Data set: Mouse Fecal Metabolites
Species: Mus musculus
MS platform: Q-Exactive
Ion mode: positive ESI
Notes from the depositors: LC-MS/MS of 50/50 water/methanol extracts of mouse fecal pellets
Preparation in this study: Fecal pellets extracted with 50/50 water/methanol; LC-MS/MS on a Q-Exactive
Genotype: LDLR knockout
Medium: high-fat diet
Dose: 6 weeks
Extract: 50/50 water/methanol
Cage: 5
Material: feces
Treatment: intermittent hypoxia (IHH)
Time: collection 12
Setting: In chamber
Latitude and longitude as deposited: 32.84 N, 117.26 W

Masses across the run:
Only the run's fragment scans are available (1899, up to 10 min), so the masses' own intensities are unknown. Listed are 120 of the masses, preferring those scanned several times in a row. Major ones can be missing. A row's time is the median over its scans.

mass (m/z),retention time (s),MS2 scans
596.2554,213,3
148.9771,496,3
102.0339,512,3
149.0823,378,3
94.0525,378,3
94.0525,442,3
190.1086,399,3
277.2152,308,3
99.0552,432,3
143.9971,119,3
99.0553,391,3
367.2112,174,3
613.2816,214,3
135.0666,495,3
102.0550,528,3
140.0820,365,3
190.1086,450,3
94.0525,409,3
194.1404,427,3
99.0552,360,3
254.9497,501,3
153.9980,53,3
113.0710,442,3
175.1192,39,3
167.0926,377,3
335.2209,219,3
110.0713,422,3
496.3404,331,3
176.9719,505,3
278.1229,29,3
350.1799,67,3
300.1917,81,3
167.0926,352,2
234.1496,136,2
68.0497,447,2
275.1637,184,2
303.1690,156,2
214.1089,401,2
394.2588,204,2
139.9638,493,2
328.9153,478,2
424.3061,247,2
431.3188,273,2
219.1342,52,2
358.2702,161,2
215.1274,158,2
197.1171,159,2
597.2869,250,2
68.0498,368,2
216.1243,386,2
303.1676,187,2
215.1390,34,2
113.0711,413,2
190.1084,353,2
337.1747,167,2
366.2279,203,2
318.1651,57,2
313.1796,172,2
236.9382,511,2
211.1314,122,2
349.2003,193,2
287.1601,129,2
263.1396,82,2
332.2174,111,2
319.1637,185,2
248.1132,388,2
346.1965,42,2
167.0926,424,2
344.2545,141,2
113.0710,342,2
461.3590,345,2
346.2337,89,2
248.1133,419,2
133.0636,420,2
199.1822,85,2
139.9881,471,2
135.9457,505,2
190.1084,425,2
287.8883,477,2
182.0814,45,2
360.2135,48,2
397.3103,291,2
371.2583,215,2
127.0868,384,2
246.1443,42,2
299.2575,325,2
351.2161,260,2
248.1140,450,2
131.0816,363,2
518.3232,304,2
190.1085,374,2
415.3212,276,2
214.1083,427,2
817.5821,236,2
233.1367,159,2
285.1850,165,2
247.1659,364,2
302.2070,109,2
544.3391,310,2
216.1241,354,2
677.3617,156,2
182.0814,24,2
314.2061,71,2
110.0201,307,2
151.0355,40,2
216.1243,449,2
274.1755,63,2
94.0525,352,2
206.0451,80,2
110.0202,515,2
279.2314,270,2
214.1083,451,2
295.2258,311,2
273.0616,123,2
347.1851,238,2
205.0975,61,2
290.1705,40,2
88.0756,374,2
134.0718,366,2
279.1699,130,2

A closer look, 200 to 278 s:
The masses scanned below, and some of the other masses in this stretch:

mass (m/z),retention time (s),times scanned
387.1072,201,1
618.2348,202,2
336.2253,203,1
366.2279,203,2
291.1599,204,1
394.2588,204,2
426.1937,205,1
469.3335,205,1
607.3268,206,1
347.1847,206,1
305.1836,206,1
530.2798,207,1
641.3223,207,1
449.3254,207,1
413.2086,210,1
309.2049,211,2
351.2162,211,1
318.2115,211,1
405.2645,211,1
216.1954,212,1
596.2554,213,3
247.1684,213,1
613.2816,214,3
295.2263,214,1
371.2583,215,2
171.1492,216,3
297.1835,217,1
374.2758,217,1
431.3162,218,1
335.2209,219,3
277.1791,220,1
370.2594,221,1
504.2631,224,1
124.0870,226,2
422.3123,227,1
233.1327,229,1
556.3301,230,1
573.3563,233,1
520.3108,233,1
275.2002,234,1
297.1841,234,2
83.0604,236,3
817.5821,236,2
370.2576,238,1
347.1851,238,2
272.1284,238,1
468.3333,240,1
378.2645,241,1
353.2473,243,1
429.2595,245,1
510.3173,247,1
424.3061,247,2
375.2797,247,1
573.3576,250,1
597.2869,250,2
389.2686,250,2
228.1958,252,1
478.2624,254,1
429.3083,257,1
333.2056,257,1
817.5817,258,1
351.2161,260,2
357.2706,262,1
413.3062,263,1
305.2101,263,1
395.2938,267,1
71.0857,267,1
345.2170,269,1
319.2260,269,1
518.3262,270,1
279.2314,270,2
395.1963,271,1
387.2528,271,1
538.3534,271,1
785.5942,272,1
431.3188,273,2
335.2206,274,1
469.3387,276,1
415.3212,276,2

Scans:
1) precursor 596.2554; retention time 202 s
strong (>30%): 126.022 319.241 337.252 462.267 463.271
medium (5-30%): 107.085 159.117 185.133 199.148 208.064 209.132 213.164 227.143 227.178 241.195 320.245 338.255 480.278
[M+H]+ of C26H45NO10S2; a weak lead is 3-Sulfocholyltaurine, CC(CCC(=O)NCCS(=O)(=O)O)C1CCC2C3C(O)CC4CC(OS(=O)(=O)O)CCC4(C)C3CC(O)C12C or something close to it.
Assigned peaks:
  462.267 = C22H40NO9+
  337.252 = C24H33O+
  319.241 = C24H31+
  241.195 = C18H25+
  227.178 = C17H23+
  227.143 = C16H19O+
  213.164 = C16H21+
  209.132 = C16H17+
  208.064 = C7H14NO4S+
  199.148 = C15H19+
  185.133 = C14H17+
  159.117 = C12H15+
  126.022 = C2H8NO3S+
  107.085 = C8H11+
Ranked candidates for C26H45NO10S2 [M+H]+:
  3-Sulfocholyltaurine, CC(CCC(=O)NCCS(=O)(=O)O)C1CCC2C3C(O)CC4CC(OS(=O)(=O)O)CCC4(C)C3CC(O)C12C: 0.40
  CC(CCC(=O)NCCS(=O)(=O)O)C1CCC2C3C(OS(=O)(=O)O)CC4CC(O)CCC4(C)C3CC(O)C12C: 0.13
  CC(CCC(=O)NCCS(=O)(=O)O)C1CCC2C3C(OS(=O)(=O)O)C(O)C4CC(O)CCC4(C)C3CCC12C: 0.06
  other: 0.41

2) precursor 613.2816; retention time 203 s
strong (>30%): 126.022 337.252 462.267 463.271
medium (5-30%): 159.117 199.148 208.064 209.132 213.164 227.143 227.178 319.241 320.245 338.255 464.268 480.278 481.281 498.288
Appears at about the same time as scan 1, and the two masses fit one molecule, C26H45NO10S2, as [M+H]+ there and [M+NH4]+ here. [M+NH4]+ of C26H45NO10S2; a weak lead is 3-Sulfocholyltaurine, CC(CCC(=O)NCCS(=O)(=O)O)C1CCC2C3C(O)CC4CC(OS(=O)(=O)O)CCC4(C)C3CC(O)C12C or something close to it.
Assigned peaks:
  498.288 = C23H48NO6S2+
  462.267 = C22H40NO9+
  227.178 = C17H23+
  227.143 = C16H19O+
  213.164 = C16H21+
  208.064 = C7H14NO4S+
  199.148 = C15H19+
  159.117 = C12H15+
  126.022 = C2H8NO3S+
Ranked candidates for C26H45NO10S2 [M+NH4]+:
  3-Sulfocholyltaurine, CC(CCC(=O)NCCS(=O)(=O)O)C1CCC2C3C(O)CC4CC(OS(=O)(=O)O)CCC4(C)C3CC(O)C12C: 0.28
  CC(CCC(=O)NCCS(=O)(=O)O)C1CCC2C3C(OS(=O)(=O)O)CC4CC(O)CCC4(C)C3CC(O)C12C: 0.14
  CC(CCC(=O)NCCS(=O)(=O)O)C1CCC2C3C(O)CC4CC(O)CCC4(C)C3CC(OS(=O)(=O)O)C12C (in silico): 0.03
  other: 0.55

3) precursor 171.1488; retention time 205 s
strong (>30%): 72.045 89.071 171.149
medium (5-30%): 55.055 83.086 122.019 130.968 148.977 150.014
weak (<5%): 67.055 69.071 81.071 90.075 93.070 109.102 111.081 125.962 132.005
Tentatively 3-Cyclohexyl-1,1-dimethylurea, CN(C)C(=O)NC1CCCCC1 (C9H18N2O, [M+H]+).
Assigned peaks:
  171.149 = precursor
  89.071 = C3H9N2O+ (loss of C6H10)
  83.086 = C6H11+ (loss of C3H8N2O)
  72.045 = C3H6NO+ (loss of C6H13N)
  55.055 = C4H7+
Ranked candidates for C9H18N2O [M+H]+:
  3-Cyclohexyl-1,1-dimethylurea, CN(C)C(=O)NC1CCCCC1: 0.62
  other: 0.38

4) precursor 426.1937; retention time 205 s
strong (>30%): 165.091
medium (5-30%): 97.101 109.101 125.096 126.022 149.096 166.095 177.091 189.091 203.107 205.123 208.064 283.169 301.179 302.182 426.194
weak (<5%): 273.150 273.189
Likely formula C21H31NO6S ([M+H]+, ion C21H32NO6S+).
Assigned peaks:
  426.194 = precursor
  301.179 = C19H25O3+
  283.169 = C19H23O2+
  273.189 = C15H29O2S+
  208.064 = C7H14NO4S+
  205.123 = C13H17O2+
  203.107 = C13H15O2+
  189.091 = C12H13O2+
  177.091 = C11H13O2+
  165.091 = C10H13O2+
  149.096 = C10H13O+
  126.022 = C2H8NO3S+
  125.096 = C8H13O+
  109.101 = C8H13+
  97.101 = C7H13+

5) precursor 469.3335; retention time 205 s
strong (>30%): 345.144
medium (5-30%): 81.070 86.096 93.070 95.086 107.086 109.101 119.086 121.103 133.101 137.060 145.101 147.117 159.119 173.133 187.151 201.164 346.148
Small ions: 173.133 C13H17+, 147.117 C11H15+, 145.101 C11H13+, 133.101 C10H13+, 119.086 C9H11+, 109.101 C8H13+, 107.086 C8H11+, 95.086 C7H11+, 93.070 C7H9+, 86.096 C5H12N+, 81.070 C6H9+.

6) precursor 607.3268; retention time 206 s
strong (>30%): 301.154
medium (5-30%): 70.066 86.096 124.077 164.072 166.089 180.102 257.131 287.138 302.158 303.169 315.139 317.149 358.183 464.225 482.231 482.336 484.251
Small ions: 86.096 C5H12N+, 70.066 C4H8N+.

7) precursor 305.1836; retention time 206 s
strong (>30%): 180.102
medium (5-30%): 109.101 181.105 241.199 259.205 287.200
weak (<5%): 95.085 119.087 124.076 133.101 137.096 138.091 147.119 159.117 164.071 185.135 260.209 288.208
Ranked ion formulas (unconfirmed): C17H25N2O3+, score 0.15. Small ions: 109.101 C8H13+.

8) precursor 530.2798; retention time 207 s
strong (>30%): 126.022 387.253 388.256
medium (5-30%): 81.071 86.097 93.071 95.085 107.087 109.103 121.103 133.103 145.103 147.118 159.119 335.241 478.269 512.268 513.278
Tentative composition C26H44NO8S+.
Assigned peaks:
  512.268 = C26H42NO7S+ (loss of H2O)
  387.253 = C24H35O4+
  126.022 = C2H8NO3S+
  107.087 = C8H11+
  95.085 = C7H11+
  93.071 = C7H9+
  86.097 = C5H12N+
  81.071 = C6H9+

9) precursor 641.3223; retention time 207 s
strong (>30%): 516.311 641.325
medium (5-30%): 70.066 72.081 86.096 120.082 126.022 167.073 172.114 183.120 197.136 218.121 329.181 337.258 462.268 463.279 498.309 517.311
Small ions: 86.096 C5H12N+, 72.081 C4H10N+, 70.066 C4H8N+.

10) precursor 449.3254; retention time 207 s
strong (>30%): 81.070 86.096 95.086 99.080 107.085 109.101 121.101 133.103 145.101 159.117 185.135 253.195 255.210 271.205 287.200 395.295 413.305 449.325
Mass differences fit 2 H2O to 413.305, 3 H2O to 395.295. Small ions: 159.117 C12H15+, 145.101 C11H13+, 121.101 C9H13+, 109.101 C8H13+, 107.085 C8H11+, 95.086 C7H11+, 86.096 C5H12N+, 81.070 C6H9+.

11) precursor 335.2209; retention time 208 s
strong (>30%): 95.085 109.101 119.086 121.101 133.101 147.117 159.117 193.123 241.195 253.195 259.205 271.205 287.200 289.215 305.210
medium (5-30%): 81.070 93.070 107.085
Likely formula C20H30O4 ([M+H]+, ion C20H31O4+).
Assigned peaks:
  305.210 = C19H29O3+ (loss of CH2O)
  289.215 = C19H29O2+ (loss of CH2O2)
  287.200 = C19H27O2+ (loss of CH4O2)
  271.205 = C19H27O+ (loss of CH2O2 + H2O)
  259.205 = C18H27O+ (loss of C2H4O3)
  253.195 = C19H25+
  241.195 = C18H25+ (loss of C2H6O4)
  193.123 = C12H17O2+
  159.117 = C12H15+
  147.117 = C11H15+
  133.101 = C10H13+
  121.101 = C9H13+
  119.086 = C9H11+
  109.101 = C8H13+
  107.085 = C8H11+
  95.085 = C7H11+
  93.070 = C7H9+
  81.070 = C6H9+

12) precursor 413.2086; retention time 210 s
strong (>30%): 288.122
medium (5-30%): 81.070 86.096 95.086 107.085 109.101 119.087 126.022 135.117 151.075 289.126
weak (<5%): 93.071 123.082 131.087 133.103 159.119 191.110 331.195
Small ions: 135.117 C10H15+, 109.101 C8H13+, 107.085 C8H11+, 95.086 C7H11+, 86.096 C5H12N+, 81.070 C6H9+.

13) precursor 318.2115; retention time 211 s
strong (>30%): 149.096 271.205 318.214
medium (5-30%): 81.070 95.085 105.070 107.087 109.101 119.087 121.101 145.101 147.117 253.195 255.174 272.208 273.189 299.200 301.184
Mass differences fit NH3 to 301.184. Small ions: 109.101 C8H13+, 107.087 C8H11+, 105.070 C8H9+, 95.085 C7H11+, 81.070 C6H9+.

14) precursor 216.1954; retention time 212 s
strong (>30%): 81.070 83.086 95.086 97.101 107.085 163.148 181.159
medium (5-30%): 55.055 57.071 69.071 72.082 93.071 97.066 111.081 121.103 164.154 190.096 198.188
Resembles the [M+H]+ spectrum of 12-Hydroxy lauric acid (O=C(O)CCCCCCCCCCCO, m/z 217.1798); the precursor differs by +HN -O. (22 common, 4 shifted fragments) Formula C12H25NO2, [M+H]+. Likely change: O replaced by NH (such as acid to amide). Treat the relationship as a lead only.
Assigned peaks:
  181.159 = C12H21O+ (loss of H2O + NH3)
  163.148 = C12H19+ (loss of 2 H2O + NH3)
  111.081 = C7H11O+
  107.085 = C8H11+
  97.101 = C7H13+
  97.066 = C6H9O+
  95.086 = C7H11+
  93.071 = C7H9+
  83.086 = C6H11+
  81.070 = C6H9+
  72.082 = C4H10N+
  69.071 = C5H9+
  57.071 = C4H9+
  55.055 = C4H7+

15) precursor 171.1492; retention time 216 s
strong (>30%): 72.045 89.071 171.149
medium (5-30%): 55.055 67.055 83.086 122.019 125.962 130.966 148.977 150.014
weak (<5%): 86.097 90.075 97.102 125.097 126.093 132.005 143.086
Tentatively 3-Cyclohexyl-1,1-dimethylurea, CN(C)C(=O)NC1CCCCC1 (C9H18N2O, [M+H]+).
Assigned peaks:
  171.149 = precursor
  125.097 = C8H13O+ (loss of CH6N2)
  97.102 = C7H13+ (loss of C2H6N2O)
  89.071 = C3H9N2O+ (loss of C6H10)
  83.086 = C6H11+ (loss of C3H8N2O)
  72.045 = C3H6NO+ (loss of C6H13N)
  67.055 = C5H7+
  55.055 = C4H7+
Ranked candidates for C9H18N2O [M+H]+:
  3-Cyclohexyl-1,1-dimethylurea, CN(C)C(=O)NC1CCCCC1: 0.62
  other: 0.38

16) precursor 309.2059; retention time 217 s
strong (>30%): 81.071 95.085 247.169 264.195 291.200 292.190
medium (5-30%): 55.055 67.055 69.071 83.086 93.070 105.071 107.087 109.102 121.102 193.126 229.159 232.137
Ion formula C18H29O4+; adduct and structure open.

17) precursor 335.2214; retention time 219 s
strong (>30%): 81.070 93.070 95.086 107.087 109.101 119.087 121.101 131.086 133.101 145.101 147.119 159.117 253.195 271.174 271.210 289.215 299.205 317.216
Mass differences fit CH2O2 to 289.215. Small ions: 159.117 C12H15+, 145.101 C11H13+, 133.101 C10H13+, 131.086 C10H11+, 121.101 C9H13+, 109.101 C8H13+, 107.087 C8H11+, 95.086 C7H11+, 93.070 C7H9+, 81.070 C6H9+.

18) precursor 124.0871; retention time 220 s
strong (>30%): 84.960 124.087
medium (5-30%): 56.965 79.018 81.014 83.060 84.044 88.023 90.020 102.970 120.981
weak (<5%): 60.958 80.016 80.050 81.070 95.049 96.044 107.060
Tentative composition C6H10N3+. This spectrum alone may not be enough to confirm it. Some main peaks are unassigned, so the spectrum may be mixed.

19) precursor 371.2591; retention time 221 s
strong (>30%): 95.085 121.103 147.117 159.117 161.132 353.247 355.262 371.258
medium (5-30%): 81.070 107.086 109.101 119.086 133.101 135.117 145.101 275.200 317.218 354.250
Tentative composition C20H36NO5+. What was isolated is the M+1 isotope of that ion.

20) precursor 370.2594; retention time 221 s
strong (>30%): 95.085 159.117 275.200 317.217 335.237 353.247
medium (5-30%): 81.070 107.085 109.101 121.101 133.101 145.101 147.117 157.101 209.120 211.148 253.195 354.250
Likely formula C20H32O5 ([M+NH4]+, ion C20H36NO5+).
Assigned peaks:
  275.200 = C18H27O2+
  253.195 = C19H25+
  159.117 = C12H15+
  157.101 = C12H13+
  147.117 = C11H15+
  145.101 = C11H13+
  133.101 = C10H13+
  121.101 = C9H13+
  109.101 = C8H13+
  107.085 = C8H11+
  95.085 = C7H11+
  81.070 = C6H9+

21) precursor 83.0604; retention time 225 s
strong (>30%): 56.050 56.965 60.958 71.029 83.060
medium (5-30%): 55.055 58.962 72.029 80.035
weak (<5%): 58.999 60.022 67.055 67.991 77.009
Ion formula C4H7N2+; adduct and structure open. This scan alone may not settle the call.

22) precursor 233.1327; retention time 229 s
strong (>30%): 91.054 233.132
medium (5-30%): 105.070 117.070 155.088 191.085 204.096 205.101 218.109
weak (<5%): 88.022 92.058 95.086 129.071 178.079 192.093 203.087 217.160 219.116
Ion formula C18H17+; adduct and structure open.
Assigned peaks:
  233.132 = precursor
  219.116 = C17H15+ (loss of CH2)
  218.109 = C17H14+•
  205.101 = C16H13+ (loss of C2H4)
  191.085 = C15H11+ (loss of C3H6)
  117.070 = C9H9+
  105.070 = C8H9+
  91.054 = C7H7+
Ranked candidates:
  C=CC=C1c2ccccc2CCc2ccccc21 as [M+H]+: 0.11
  OCCC=C1c2ccccc2CCc2ccccc21 as [M+H-H2O]+: 0.03
  other: 0.86

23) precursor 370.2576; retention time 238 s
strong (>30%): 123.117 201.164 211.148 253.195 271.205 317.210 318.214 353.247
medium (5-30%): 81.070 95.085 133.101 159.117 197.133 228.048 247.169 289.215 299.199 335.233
Likely formula C20H32O5 ([M+NH4]+, ion C20H36NO5+).
Assigned peaks:
  317.210 = C20H29O3+ (loss of 2 H2O + NH3)
  299.199 = C20H27O2+
  289.215 = C19H29O2+
  271.205 = C19H27O+
  253.195 = C19H25+
  201.164 = C15H21+
  197.133 = C15H17+
  159.117 = C12H15+
  133.101 = C10H13+
  123.117 = C9H15+
  95.085 = C7H11+
  81.070 = C6H9+

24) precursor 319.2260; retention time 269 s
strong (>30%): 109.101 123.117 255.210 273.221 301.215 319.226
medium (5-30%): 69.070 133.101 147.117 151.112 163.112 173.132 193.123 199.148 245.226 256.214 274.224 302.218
Ion formula C20H31O3+; adduct and structure open. Class: Prenol lipids.
Assigned peaks:
  319.226 = precursor
  301.215 = C20H29O2+ (loss of H2O)
  273.221 = C19H29O+ (loss of CH2O2)
  255.210 = C19H27+ (loss of CH2O2 + H2O)
  245.226 = C18H29+ (loss of C2H2O3)
  199.148 = C15H19+
  193.123 = C12H17O2+
  173.132 = C13H17+
  163.112 = C11H15O+
  151.112 = C10H15O+
  147.117 = C11H15+
  133.101 = C10H13+
  123.117 = C9H15+
  109.101 = C8H13+
  69.070 = C5H9+

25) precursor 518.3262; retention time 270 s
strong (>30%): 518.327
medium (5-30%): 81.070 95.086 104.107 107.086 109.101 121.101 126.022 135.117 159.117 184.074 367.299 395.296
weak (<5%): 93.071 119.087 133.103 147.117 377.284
[M+H]+ of LPC 18:3, C26H48NO7P (rule-based lipid annotation).
Assigned peaks:
  518.327 = precursor
  367.299 = C19H44O4P+
  184.074 = C5H15NO4P+
  159.117 = C12H15+
  147.117 = C11H15+
  135.117 = C10H15+
  121.101 = C9H13+
  109.101 = C8H13+
  107.086 = C8H11+
  104.107 = C5H14NO+
  95.086 = C7H11+
  93.071 = C7H9+
  81.070 = C6H9+

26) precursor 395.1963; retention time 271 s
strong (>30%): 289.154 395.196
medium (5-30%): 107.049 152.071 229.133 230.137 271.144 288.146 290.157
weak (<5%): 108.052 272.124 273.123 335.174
Likely formula C23H26N2O4 ([M+H]+, ion C23H27N2O4+).
Assigned peaks:
  395.196 = precursor
  289.154 = C16H21N2O3+
  288.146 = C16H20N2O3+•
  271.144 = C16H19N2O2+
  229.133 = C14H17N2O+
  152.071 = C8H10NO2+
  107.049 = C7H7O+

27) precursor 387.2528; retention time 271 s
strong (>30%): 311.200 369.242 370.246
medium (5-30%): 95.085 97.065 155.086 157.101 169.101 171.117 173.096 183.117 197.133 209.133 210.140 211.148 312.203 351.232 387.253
Ion formula C24H35O4+; adduct and structure open. Class: Steroids and steroid derivatives.
Assigned peaks:
  387.253 = precursor
  369.242 = C24H33O3+ (loss of H2O)
  351.232 = C24H31O2+ (loss of 2 H2O)
  311.200 = C21H27O2+ (loss of C3H8O2)
  211.148 = C16H19+
  210.140 = C16H18+•
  209.133 = C16H17+
  197.133 = C15H17+
  183.117 = C14H15+
  173.096 = C12H13O+
  171.117 = C13H15+
  169.101 = C13H13+
  157.101 = C12H13+
  155.086 = C12H11+
  97.065 = C6H9O+
  95.085 = C7H11+
Ranked candidates:
  12alpha-hydroxy-3-oxochola-4,6-dien-24-oate, CC(CCC(=O)O)C1CCC2C3C=CC4=CC(=O)CCC4(C)C3CC(O)C12C as [M+H]+: 0.30
  7alpha,12alpha-dihydroxy-3-oxochol-4-en-24-oate, CC(CCC(=O)O)C1CCC2C3C(O)CC4=CC(=O)CCC4(C)C3CC(O)C12C as [M+H-H2O]+: 0.05
  other: 0.65

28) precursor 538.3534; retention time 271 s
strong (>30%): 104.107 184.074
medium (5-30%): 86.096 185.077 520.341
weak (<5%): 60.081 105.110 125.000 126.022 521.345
[M+H]+ of LPC 18:1;O, C26H52NO8P.
Assigned peaks:
  520.341 = C26H51NO7P+ (loss of H2O)
  184.074 = C5H15NO4P+
  125.000 = C2H6O4P+
  104.107 = C5H14NO+
  86.096 = C5H12N+

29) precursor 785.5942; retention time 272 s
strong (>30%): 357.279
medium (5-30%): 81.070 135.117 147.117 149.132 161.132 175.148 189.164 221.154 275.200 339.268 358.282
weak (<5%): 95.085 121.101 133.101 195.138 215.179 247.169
Ion formula C48H81O8+; adduct and structure open.
Assigned peaks:
  357.279 = C24H37O2+
  339.268 = C24H35O+
  275.200 = C18H27O2+
  247.169 = C16H23O2+
  221.154 = C14H21O2+
  215.179 = C16H23+
  195.138 = C12H19O2+
  189.164 = C14H21+
  175.148 = C13H19+
  161.132 = C12H17+
  149.132 = C11H17+
  147.117 = C11H15+
  135.117 = C10H15+
  133.101 = C10H13+
  121.101 = C9H13+
  95.085 = C7H11+
  81.070 = C6H9+

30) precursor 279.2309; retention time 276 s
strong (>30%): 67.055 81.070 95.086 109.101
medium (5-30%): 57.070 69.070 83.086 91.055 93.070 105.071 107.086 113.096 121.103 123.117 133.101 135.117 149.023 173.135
Ion formula C18H31O2+; adduct and structure open.
Assigned peaks:
  135.117 = C10H15+
  133.101 = C10H13+
  123.117 = C9H15+
  113.096 = C7H13O+
  109.101 = C8H13+
  107.086 = C8H11+
  105.071 = C8H9+
  95.086 = C7H11+
  93.070 = C7H9+
  91.055 = C7H7+
  83.086 = C6H11+
  81.070 = C6H9+
  69.070 = C5H9+
  67.055 = C5H7+
  57.070 = C4H9+

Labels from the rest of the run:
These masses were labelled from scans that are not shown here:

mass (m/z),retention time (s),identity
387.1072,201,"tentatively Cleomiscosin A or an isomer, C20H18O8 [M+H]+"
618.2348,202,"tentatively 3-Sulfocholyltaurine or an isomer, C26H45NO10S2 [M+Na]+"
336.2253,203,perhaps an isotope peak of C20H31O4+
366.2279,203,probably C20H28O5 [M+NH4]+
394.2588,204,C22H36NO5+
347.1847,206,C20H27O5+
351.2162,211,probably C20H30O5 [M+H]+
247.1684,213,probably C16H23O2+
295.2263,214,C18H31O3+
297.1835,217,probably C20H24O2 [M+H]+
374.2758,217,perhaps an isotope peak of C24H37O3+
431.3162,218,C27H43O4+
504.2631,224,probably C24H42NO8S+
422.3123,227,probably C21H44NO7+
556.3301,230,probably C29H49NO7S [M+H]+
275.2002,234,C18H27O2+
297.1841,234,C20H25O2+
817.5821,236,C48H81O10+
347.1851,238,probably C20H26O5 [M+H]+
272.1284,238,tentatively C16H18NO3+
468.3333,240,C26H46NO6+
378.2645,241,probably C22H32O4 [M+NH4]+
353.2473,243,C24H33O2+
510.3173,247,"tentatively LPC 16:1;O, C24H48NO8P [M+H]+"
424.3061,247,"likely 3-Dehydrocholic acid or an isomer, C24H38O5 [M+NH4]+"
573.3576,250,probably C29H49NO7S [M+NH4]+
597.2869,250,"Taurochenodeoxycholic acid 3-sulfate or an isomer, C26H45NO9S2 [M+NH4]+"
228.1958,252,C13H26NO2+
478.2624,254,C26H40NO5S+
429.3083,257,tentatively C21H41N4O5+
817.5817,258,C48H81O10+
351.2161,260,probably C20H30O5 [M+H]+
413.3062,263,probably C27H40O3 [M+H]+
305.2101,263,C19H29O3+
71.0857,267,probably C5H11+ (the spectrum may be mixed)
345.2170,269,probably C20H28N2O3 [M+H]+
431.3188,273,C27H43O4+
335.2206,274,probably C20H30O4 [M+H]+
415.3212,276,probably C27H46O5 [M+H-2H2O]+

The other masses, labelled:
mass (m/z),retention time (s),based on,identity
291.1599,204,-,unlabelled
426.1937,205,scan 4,probably C21H31NO6S [M+H]+
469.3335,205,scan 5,unlabelled
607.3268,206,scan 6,unlabelled
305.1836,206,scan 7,unlabelled
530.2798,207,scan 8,tentatively C26H44NO8S+
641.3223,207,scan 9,unlabelled
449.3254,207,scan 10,unlabelled
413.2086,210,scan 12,unlabelled
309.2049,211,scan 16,probably C18H29O4+
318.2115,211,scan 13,unlabelled
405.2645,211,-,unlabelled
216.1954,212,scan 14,probably C12H25NO2 [M+H]+
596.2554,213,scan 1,"tentatively 3-Sulfocholyltaurine or an isomer, C26H45NO10S2 [M+H]+"
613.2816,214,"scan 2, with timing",probably [M+NH4]+ of the molecule that gives 596.2554 (tentatively 3-Sulfocholyltaurine or an isomer)
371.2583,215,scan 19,perhaps an isotope peak of C20H36NO5+
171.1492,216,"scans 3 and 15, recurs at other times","tentatively 3-Cyclohexyl-1,1-dimethylurea, C9H18N2O [M+H]+ (perhaps background, or a peak's tail)"
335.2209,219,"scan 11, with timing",probably [M+H-H2O]+ of the molecule that gives 370.2594 (C20H32O5)
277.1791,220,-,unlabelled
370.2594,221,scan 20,probably C20H32O5 [M+NH4]+
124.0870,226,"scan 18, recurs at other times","tentatively C6H10N3+ (the spectrum may be mixed) (perhaps background, or a peak's tail)"
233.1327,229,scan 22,C18H17+
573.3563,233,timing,probably [M+NH4]+ of the molecule that gives 556.3301 (C29H49NO7S)
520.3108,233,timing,probably [M+H-2H2O]+ of the molecule that gives 556.3301 (C29H49NO7S)
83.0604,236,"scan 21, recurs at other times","probably C4H7N2+ (perhaps background, or a peak's tail)"
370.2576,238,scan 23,probably C20H32O5 [M+NH4]+
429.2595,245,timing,probably [M+Na]+ of the molecule that gives 424.3061 (likely 3-Dehydrocholic acid or an isomer)
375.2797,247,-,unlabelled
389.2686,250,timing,probably [M+H-H2O]+ of the molecule that gives 424.3061 (likely 3-Dehydrocholic acid or an isomer)
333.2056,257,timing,probably [M+H-H2O]+ of the molecule that gives 351.2161 (C20H30O5)
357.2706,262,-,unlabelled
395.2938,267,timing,probably [M+H-H2O]+ of the molecule that gives 413.3062 (C27H40O3)
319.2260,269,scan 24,C20H31O3+
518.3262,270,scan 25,"LPC 18:3, C26H48NO7P [M+H]+"
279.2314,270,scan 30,C18H31O2+
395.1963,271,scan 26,probably C23H26N2O4 [M+H]+
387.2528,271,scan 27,C24H35O4+
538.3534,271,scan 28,"LPC 18:1;O, C26H52NO8P [M+H]+"
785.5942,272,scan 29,C48H81O8+
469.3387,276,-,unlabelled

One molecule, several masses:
- At 213 s, 2 masses probably come from one molecule, tentatively 3-Sulfocholyltaurine or an isomer (C26H45NO10S2): 596.2554 [M+H]+ and 613.2816 [M+NH4]+.
- At 221 s, 2 masses probably come from one molecule, C20H32O5: 370.2594 [M+NH4]+ and 335.2209 [M+H-H2O]+.
- At 230 s, 3 masses probably come from one molecule, C29H49NO7S: 556.3301 [M+H]+, 573.3563 [M+NH4]+ and 520.3108 [M+H-2H2O]+.
- At 247 s, 3 masses probably come from one molecule, likely 3-Dehydrocholic acid or an isomer (C24H38O5): 424.3061 [M+NH4]+, 429.2595 [M+Na]+ and 389.2686 [M+H-H2O]+.
- At 260 s, 2 masses probably come from one molecule, C20H30O5: 351.2161 [M+H]+ and 333.2056 [M+H-H2O]+.
- At 263 s, 2 masses probably come from one molecule, C27H40O3: 413.3062 [M+H]+ and 395.2938 [M+H-H2O]+.